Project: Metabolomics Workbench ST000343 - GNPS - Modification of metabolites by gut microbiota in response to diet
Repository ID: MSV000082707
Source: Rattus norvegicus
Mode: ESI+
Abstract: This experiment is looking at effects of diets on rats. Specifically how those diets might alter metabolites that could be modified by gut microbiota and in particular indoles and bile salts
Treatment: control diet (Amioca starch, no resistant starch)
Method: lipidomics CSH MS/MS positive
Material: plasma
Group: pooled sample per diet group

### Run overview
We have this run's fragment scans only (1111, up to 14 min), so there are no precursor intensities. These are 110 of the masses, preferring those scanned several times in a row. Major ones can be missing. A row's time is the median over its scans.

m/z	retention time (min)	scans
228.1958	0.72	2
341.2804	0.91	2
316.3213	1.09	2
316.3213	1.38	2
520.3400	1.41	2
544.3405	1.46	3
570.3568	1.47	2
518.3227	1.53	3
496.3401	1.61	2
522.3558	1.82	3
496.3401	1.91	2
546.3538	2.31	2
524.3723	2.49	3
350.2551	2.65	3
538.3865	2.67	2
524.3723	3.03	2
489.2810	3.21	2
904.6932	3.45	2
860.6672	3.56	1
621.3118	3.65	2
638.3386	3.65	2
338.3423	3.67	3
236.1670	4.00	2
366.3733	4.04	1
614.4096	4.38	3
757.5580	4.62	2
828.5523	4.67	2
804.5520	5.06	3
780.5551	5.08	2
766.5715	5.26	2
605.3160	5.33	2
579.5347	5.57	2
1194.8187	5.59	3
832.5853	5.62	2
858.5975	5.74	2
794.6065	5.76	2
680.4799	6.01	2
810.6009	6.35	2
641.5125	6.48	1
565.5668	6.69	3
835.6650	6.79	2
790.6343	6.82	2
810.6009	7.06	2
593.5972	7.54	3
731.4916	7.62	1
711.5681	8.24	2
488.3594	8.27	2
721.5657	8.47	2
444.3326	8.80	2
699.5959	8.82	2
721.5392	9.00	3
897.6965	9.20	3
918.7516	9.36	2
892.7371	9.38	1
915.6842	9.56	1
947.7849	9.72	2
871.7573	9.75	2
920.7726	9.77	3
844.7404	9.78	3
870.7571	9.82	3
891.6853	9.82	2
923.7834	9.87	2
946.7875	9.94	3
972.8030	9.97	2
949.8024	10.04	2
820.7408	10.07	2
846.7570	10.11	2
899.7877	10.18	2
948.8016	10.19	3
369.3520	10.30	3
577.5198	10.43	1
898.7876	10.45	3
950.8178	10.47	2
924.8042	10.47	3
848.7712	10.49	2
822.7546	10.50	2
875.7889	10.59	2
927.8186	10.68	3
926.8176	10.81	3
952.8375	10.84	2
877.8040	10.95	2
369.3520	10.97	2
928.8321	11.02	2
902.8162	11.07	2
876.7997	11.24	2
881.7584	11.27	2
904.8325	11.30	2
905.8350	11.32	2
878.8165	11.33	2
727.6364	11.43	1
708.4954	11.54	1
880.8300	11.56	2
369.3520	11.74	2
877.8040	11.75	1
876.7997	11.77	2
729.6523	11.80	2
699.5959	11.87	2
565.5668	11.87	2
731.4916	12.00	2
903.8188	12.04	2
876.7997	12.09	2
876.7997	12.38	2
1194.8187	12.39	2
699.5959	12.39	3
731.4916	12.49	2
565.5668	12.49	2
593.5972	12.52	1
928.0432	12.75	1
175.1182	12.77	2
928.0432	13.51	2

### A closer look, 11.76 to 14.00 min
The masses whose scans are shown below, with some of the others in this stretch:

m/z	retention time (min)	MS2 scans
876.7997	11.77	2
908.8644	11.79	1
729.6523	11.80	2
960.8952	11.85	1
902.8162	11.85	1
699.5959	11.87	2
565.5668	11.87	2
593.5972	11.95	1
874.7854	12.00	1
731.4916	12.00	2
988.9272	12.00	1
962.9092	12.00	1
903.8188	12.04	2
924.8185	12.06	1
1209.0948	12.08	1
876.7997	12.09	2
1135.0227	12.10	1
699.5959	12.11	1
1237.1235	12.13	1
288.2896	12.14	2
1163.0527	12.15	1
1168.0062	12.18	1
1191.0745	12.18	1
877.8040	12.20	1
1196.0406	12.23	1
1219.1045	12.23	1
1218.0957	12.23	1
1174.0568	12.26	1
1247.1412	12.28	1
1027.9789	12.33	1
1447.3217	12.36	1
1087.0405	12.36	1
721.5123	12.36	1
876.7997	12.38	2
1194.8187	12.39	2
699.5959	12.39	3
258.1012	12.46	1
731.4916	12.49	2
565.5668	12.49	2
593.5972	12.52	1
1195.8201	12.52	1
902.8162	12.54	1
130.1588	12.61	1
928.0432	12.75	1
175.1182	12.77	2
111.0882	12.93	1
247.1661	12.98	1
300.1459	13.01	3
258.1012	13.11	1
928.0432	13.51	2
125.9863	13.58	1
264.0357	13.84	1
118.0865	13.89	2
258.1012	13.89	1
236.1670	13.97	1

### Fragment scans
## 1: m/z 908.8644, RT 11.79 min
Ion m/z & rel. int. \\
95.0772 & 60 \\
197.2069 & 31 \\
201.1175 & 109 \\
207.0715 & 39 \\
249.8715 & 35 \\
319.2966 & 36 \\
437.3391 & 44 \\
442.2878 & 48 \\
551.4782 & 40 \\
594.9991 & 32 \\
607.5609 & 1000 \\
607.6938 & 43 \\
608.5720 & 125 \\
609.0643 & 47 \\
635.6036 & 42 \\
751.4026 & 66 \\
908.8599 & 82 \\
Lipid: TG 54:0 (C57H110O6, [M+NH4]+).

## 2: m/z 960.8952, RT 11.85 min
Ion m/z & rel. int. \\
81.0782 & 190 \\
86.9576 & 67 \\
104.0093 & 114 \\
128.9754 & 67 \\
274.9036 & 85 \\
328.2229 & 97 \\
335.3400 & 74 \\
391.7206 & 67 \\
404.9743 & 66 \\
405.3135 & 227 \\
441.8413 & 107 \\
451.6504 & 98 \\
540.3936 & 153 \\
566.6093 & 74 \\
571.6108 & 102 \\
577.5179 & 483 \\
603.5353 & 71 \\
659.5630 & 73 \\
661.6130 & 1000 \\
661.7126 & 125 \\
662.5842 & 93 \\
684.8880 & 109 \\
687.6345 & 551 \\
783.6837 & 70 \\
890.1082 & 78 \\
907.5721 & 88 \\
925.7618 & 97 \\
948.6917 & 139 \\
Ion formula C61H118NO6+; adduct and structure open. Estimated probability 0.99. Class: Glycerolipids.
Peak assignments: 405.3135: C29H41O+; 577.5179: C37H69O4+; 603.5353: C39H71O4+; 661.6130: C43H81O4+

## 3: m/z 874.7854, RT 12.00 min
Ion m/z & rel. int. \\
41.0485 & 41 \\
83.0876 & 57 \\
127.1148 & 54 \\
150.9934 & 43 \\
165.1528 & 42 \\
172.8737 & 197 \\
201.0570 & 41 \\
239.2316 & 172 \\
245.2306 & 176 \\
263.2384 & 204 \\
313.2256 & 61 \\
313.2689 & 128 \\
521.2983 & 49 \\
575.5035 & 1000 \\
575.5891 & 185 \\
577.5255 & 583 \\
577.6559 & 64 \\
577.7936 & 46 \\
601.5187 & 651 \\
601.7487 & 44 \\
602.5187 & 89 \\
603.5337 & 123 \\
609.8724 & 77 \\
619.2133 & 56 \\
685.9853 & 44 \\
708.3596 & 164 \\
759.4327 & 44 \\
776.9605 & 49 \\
Lipid: TG 52:3 (C55H100O6, [M+NH4]+).
Peak assignments: 575.5035: C37H67O4+; 601.5187: C39H69O4+; 603.5337: C39H71O4+

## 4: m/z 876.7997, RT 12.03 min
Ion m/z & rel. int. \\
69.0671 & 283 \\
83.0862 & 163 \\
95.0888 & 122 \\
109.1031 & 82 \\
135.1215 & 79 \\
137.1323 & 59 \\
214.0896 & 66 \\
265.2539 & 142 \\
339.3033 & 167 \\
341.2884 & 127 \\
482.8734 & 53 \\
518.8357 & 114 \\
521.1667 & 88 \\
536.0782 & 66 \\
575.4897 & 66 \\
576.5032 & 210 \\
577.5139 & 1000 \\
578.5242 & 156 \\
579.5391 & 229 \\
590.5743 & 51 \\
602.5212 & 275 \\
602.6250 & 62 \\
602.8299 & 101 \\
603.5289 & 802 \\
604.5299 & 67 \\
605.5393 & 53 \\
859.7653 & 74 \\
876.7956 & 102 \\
[M+NH4]+ of TG 52:2, C55H102O6 (rule-based lipid annotation).
Peak assignments: 83.0862: C6H11+; 137.1323: C10H17+; 339.3033: C25H39+; 876.7956: precursor

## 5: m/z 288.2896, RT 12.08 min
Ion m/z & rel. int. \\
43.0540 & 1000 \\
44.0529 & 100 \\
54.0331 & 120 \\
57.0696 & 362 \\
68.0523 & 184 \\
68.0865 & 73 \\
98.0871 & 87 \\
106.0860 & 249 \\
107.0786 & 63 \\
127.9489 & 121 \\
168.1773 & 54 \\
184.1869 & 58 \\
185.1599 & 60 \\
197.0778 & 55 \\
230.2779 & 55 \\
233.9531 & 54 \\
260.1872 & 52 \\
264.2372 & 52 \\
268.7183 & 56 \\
Ion formula C17H38NO2+; adduct and structure open. Estimated probability 0.94.
Chance of each structure for C17H34O2 [M+NH4]+: Methyl hexadecanoate, CCCCCCCCCCCCCCCC(=O)OC, p=29%; none of these, p=71%
Peak assignments: 43.0540: C3H7+; 54.0331: C3H4N+; 57.0696: C4H9+; 106.0860: C4H12NO2+

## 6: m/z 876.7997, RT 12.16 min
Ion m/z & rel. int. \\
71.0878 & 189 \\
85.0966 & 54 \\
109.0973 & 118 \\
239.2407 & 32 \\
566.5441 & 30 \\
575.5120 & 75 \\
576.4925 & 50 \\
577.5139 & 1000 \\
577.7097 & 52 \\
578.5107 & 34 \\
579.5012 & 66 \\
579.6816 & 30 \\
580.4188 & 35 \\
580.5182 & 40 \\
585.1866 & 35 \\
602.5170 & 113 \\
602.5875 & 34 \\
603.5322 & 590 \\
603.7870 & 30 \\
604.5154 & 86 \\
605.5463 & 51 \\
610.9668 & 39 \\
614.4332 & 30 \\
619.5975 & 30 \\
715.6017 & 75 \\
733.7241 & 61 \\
Lipid: TG 52:2 (C55H102O6, [M+NH4]+).
Peak assignments: 603.5322: C39H71O4+; 605.5463: C39H73O4+

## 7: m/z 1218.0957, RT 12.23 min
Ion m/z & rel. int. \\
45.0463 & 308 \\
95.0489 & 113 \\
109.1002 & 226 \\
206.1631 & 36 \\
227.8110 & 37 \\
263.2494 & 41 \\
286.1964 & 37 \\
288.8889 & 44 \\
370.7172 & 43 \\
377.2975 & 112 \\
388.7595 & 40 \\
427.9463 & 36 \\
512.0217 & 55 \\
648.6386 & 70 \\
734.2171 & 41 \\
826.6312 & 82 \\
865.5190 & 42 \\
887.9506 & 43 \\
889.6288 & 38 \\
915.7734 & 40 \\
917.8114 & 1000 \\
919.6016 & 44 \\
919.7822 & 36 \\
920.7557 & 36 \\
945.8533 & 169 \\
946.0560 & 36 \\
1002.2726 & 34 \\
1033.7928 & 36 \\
Low-mass fragments fit 109.1002 C8H13+, 95.0489 C6H7O+.

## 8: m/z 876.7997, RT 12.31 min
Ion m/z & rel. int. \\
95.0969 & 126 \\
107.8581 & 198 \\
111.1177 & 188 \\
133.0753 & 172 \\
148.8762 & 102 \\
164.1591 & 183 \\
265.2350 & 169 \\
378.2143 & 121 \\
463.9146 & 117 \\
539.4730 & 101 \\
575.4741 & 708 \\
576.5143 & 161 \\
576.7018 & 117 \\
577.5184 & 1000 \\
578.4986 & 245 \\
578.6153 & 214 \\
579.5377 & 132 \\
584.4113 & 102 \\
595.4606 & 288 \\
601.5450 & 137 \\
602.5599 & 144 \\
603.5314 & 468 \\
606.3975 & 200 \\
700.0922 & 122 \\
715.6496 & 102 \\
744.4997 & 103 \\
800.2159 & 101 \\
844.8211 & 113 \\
Lipid: TG 52:2 (C55H102O6, [M+NH4]+).
Peak assignments: 577.5184: C37H69O4+; 602.5599: C40H74O3+•; 603.5314: C39H71O4+

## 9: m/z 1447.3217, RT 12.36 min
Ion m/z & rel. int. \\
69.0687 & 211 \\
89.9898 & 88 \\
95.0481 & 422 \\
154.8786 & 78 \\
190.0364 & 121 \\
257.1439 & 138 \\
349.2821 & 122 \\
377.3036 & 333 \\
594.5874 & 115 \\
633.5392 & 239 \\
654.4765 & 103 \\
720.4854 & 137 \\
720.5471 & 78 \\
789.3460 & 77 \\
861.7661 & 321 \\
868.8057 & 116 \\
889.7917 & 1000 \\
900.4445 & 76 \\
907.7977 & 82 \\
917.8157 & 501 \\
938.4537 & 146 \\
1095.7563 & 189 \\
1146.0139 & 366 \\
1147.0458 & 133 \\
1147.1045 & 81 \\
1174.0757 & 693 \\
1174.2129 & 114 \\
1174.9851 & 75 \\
Not annotated.

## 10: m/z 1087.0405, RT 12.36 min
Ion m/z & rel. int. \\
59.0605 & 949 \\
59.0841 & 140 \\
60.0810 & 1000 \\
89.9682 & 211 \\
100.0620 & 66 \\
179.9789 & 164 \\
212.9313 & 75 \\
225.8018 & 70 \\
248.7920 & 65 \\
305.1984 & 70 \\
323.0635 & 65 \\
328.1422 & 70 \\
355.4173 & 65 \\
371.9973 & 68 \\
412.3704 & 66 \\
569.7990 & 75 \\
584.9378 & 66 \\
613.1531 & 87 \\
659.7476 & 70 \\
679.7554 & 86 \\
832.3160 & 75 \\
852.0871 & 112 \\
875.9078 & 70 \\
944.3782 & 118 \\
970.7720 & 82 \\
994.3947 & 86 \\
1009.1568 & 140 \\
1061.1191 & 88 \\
Low-mass fragments fit 60.0810 C3H10N+, 59.0605 C2H7N2+.

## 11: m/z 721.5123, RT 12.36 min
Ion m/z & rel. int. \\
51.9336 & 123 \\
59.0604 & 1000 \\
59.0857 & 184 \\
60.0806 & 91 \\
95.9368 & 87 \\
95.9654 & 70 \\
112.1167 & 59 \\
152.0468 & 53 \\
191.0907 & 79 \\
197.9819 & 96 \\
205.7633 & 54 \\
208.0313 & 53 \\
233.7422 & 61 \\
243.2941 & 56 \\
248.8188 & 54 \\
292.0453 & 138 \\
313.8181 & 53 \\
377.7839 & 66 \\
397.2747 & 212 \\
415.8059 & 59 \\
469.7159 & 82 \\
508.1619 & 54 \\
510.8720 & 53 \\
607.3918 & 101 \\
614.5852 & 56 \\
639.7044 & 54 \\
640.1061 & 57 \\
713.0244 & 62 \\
Low-mass fragments fit 60.0806 C3H10N+, 59.0857 C4H11+, 59.0604 C2H7N2+.

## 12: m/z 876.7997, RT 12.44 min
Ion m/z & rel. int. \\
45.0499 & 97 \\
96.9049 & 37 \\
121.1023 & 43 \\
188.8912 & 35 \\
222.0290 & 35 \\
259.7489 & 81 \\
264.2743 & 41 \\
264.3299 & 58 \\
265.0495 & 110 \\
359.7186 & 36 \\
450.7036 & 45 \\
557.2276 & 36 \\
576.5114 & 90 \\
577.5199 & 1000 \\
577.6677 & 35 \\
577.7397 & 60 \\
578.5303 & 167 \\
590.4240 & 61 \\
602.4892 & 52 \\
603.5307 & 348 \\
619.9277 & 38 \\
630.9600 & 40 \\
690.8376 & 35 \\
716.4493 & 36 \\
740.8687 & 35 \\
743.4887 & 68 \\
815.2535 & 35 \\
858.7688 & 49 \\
triacylglycerol; TG 52:2; C55H102O6; [M+NH4]+.
Peak assignments: 603.5307: C39H71O4+

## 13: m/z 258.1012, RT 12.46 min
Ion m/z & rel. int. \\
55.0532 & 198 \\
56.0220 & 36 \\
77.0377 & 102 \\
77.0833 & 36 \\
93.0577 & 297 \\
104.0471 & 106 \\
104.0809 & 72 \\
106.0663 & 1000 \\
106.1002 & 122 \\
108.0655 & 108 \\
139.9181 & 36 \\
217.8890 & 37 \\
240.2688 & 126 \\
Low-mass fragments fit 108.0655 C3H10NO3+, 104.0809 C3H10N3O+, 77.0377 C6H5+.

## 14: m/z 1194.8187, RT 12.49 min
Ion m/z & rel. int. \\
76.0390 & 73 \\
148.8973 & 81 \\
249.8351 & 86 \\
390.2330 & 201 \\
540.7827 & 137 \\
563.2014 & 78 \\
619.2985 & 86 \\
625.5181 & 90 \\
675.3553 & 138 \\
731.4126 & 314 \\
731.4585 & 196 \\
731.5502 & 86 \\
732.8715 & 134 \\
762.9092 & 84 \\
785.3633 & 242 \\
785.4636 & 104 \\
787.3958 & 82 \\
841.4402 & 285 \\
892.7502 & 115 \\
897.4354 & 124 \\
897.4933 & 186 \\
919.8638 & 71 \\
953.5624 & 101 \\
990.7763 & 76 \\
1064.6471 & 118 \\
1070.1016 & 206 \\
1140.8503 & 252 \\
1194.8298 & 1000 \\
Ion formula probably C73H112NO12+.

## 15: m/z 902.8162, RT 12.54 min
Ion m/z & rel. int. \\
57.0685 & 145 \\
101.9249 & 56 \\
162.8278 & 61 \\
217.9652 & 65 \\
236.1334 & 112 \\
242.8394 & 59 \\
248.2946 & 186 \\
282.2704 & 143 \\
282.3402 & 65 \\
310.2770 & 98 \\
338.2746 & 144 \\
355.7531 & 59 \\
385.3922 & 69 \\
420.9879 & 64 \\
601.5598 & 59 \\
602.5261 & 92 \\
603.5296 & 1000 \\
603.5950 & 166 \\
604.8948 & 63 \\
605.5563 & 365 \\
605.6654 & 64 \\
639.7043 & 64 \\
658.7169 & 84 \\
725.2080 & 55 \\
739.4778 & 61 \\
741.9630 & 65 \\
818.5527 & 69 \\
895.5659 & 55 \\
triacylglycerol; TG 54:3; C57H104O6; [M+NH4]+.

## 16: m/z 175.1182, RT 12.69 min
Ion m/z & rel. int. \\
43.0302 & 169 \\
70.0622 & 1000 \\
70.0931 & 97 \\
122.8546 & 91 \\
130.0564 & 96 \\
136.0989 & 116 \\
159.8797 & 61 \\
Ion formula probably C6H15N4O2+. This scan alone may not settle the call. Some main peaks are unassigned, so the spectrum may be mixed.

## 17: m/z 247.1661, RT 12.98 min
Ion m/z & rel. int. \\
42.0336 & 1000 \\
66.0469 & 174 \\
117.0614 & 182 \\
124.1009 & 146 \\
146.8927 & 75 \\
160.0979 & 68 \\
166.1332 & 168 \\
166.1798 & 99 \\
Low-mass fragments fit 166.1332 C9H16N3+, 42.0336 C2H4N+.

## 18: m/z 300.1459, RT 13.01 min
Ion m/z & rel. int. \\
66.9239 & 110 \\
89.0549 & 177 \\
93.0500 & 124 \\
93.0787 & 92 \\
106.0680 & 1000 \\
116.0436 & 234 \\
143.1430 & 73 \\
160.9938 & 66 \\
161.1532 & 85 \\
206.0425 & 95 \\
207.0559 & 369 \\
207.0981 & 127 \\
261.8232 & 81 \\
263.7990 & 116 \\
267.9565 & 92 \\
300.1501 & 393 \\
Low-mass fragments fit 161.1532 C9H21O2+, 143.1430 C9H19O+.

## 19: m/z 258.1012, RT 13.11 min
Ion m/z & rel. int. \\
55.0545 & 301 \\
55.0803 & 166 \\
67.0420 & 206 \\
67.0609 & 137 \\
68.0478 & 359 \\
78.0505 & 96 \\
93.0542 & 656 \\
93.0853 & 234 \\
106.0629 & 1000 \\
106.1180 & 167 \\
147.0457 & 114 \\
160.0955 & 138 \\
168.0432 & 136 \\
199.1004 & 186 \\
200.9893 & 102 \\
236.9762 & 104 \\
Low-mass fragments fit 93.0542 C3H9O3+, 55.0545 C4H7+.

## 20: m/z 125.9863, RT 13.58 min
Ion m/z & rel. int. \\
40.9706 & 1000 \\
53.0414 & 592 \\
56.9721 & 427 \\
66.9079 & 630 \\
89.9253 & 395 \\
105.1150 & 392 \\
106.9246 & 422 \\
Reads as inorganic or metal-containing ion. Estimated probability 0.65.

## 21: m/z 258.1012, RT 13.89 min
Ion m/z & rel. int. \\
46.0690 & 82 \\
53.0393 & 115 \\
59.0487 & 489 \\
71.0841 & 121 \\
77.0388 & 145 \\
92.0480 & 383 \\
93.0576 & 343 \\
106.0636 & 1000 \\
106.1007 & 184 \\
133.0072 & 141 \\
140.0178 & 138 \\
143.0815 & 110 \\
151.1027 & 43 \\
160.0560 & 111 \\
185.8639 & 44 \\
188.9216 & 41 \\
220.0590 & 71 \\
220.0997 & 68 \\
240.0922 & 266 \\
Low-mass fragments fit 143.0815 C6H11N2O2+, 77.0388 C6H5+, 59.0487 C3H7O+.

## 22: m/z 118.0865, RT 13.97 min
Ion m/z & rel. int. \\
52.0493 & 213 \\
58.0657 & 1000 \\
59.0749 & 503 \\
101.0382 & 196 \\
Ion formula C5H12NO2+; adduct and structure open. Estimated probability 1.00. Class: Carboxylic acids and derivatives.
Peak assignments: 58.0657: C3H8N+

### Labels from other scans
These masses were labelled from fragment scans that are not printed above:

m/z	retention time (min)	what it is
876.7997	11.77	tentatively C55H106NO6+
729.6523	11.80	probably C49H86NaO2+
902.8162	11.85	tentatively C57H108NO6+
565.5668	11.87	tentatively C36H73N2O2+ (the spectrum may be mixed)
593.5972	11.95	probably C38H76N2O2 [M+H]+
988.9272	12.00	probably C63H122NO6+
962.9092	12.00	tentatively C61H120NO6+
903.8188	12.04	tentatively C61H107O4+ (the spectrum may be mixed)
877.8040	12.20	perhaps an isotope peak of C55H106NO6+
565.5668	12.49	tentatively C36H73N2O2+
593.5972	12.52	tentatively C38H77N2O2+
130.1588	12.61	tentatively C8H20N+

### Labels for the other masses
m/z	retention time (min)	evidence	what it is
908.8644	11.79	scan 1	TG 54:0, C57H110O6 [M+NH4]+
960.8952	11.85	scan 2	C61H118NO6+
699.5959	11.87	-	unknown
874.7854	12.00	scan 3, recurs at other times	TG 52:3, C55H100O6 [M+NH4]+ (perhaps background, or a peak's tail)
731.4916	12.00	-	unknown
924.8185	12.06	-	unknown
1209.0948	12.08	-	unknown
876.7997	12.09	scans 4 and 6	TG 52:2, C55H102O6 [M+NH4]+
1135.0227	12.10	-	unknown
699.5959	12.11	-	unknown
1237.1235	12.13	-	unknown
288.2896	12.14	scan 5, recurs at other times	C17H38NO2+ (perhaps background, or a peak's tail)
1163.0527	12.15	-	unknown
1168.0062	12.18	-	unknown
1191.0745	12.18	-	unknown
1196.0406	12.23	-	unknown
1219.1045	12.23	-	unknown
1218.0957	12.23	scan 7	unknown
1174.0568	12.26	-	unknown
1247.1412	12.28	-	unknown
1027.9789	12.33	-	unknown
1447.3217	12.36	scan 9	unknown
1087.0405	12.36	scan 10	unknown
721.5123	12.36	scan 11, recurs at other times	unknown (perhaps background, or a peak's tail)
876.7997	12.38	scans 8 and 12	TG 52:2, C55H102O6 [M+NH4]+
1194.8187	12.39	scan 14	tentatively C73H112NO12+
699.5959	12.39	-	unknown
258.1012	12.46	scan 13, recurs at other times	unknown (perhaps background, or a peak's tail)
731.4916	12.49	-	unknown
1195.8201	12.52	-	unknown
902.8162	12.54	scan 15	TG 54:3, C57H104O6 [M+NH4]+
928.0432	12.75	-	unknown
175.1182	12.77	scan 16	tentatively C6H15N4O2+ (the spectrum may be mixed)
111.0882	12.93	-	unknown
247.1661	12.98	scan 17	unknown
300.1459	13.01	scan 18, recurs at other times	unknown (perhaps background, or a peak's tail)
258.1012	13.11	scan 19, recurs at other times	unknown (perhaps background, or a peak's tail)
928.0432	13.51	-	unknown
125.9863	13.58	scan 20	probably an inorganic or metal-containing ion
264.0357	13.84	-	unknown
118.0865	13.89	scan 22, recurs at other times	C5H12NO2+ (perhaps background, or a peak's tail)
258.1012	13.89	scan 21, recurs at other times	unknown (perhaps background, or a peak's tail)
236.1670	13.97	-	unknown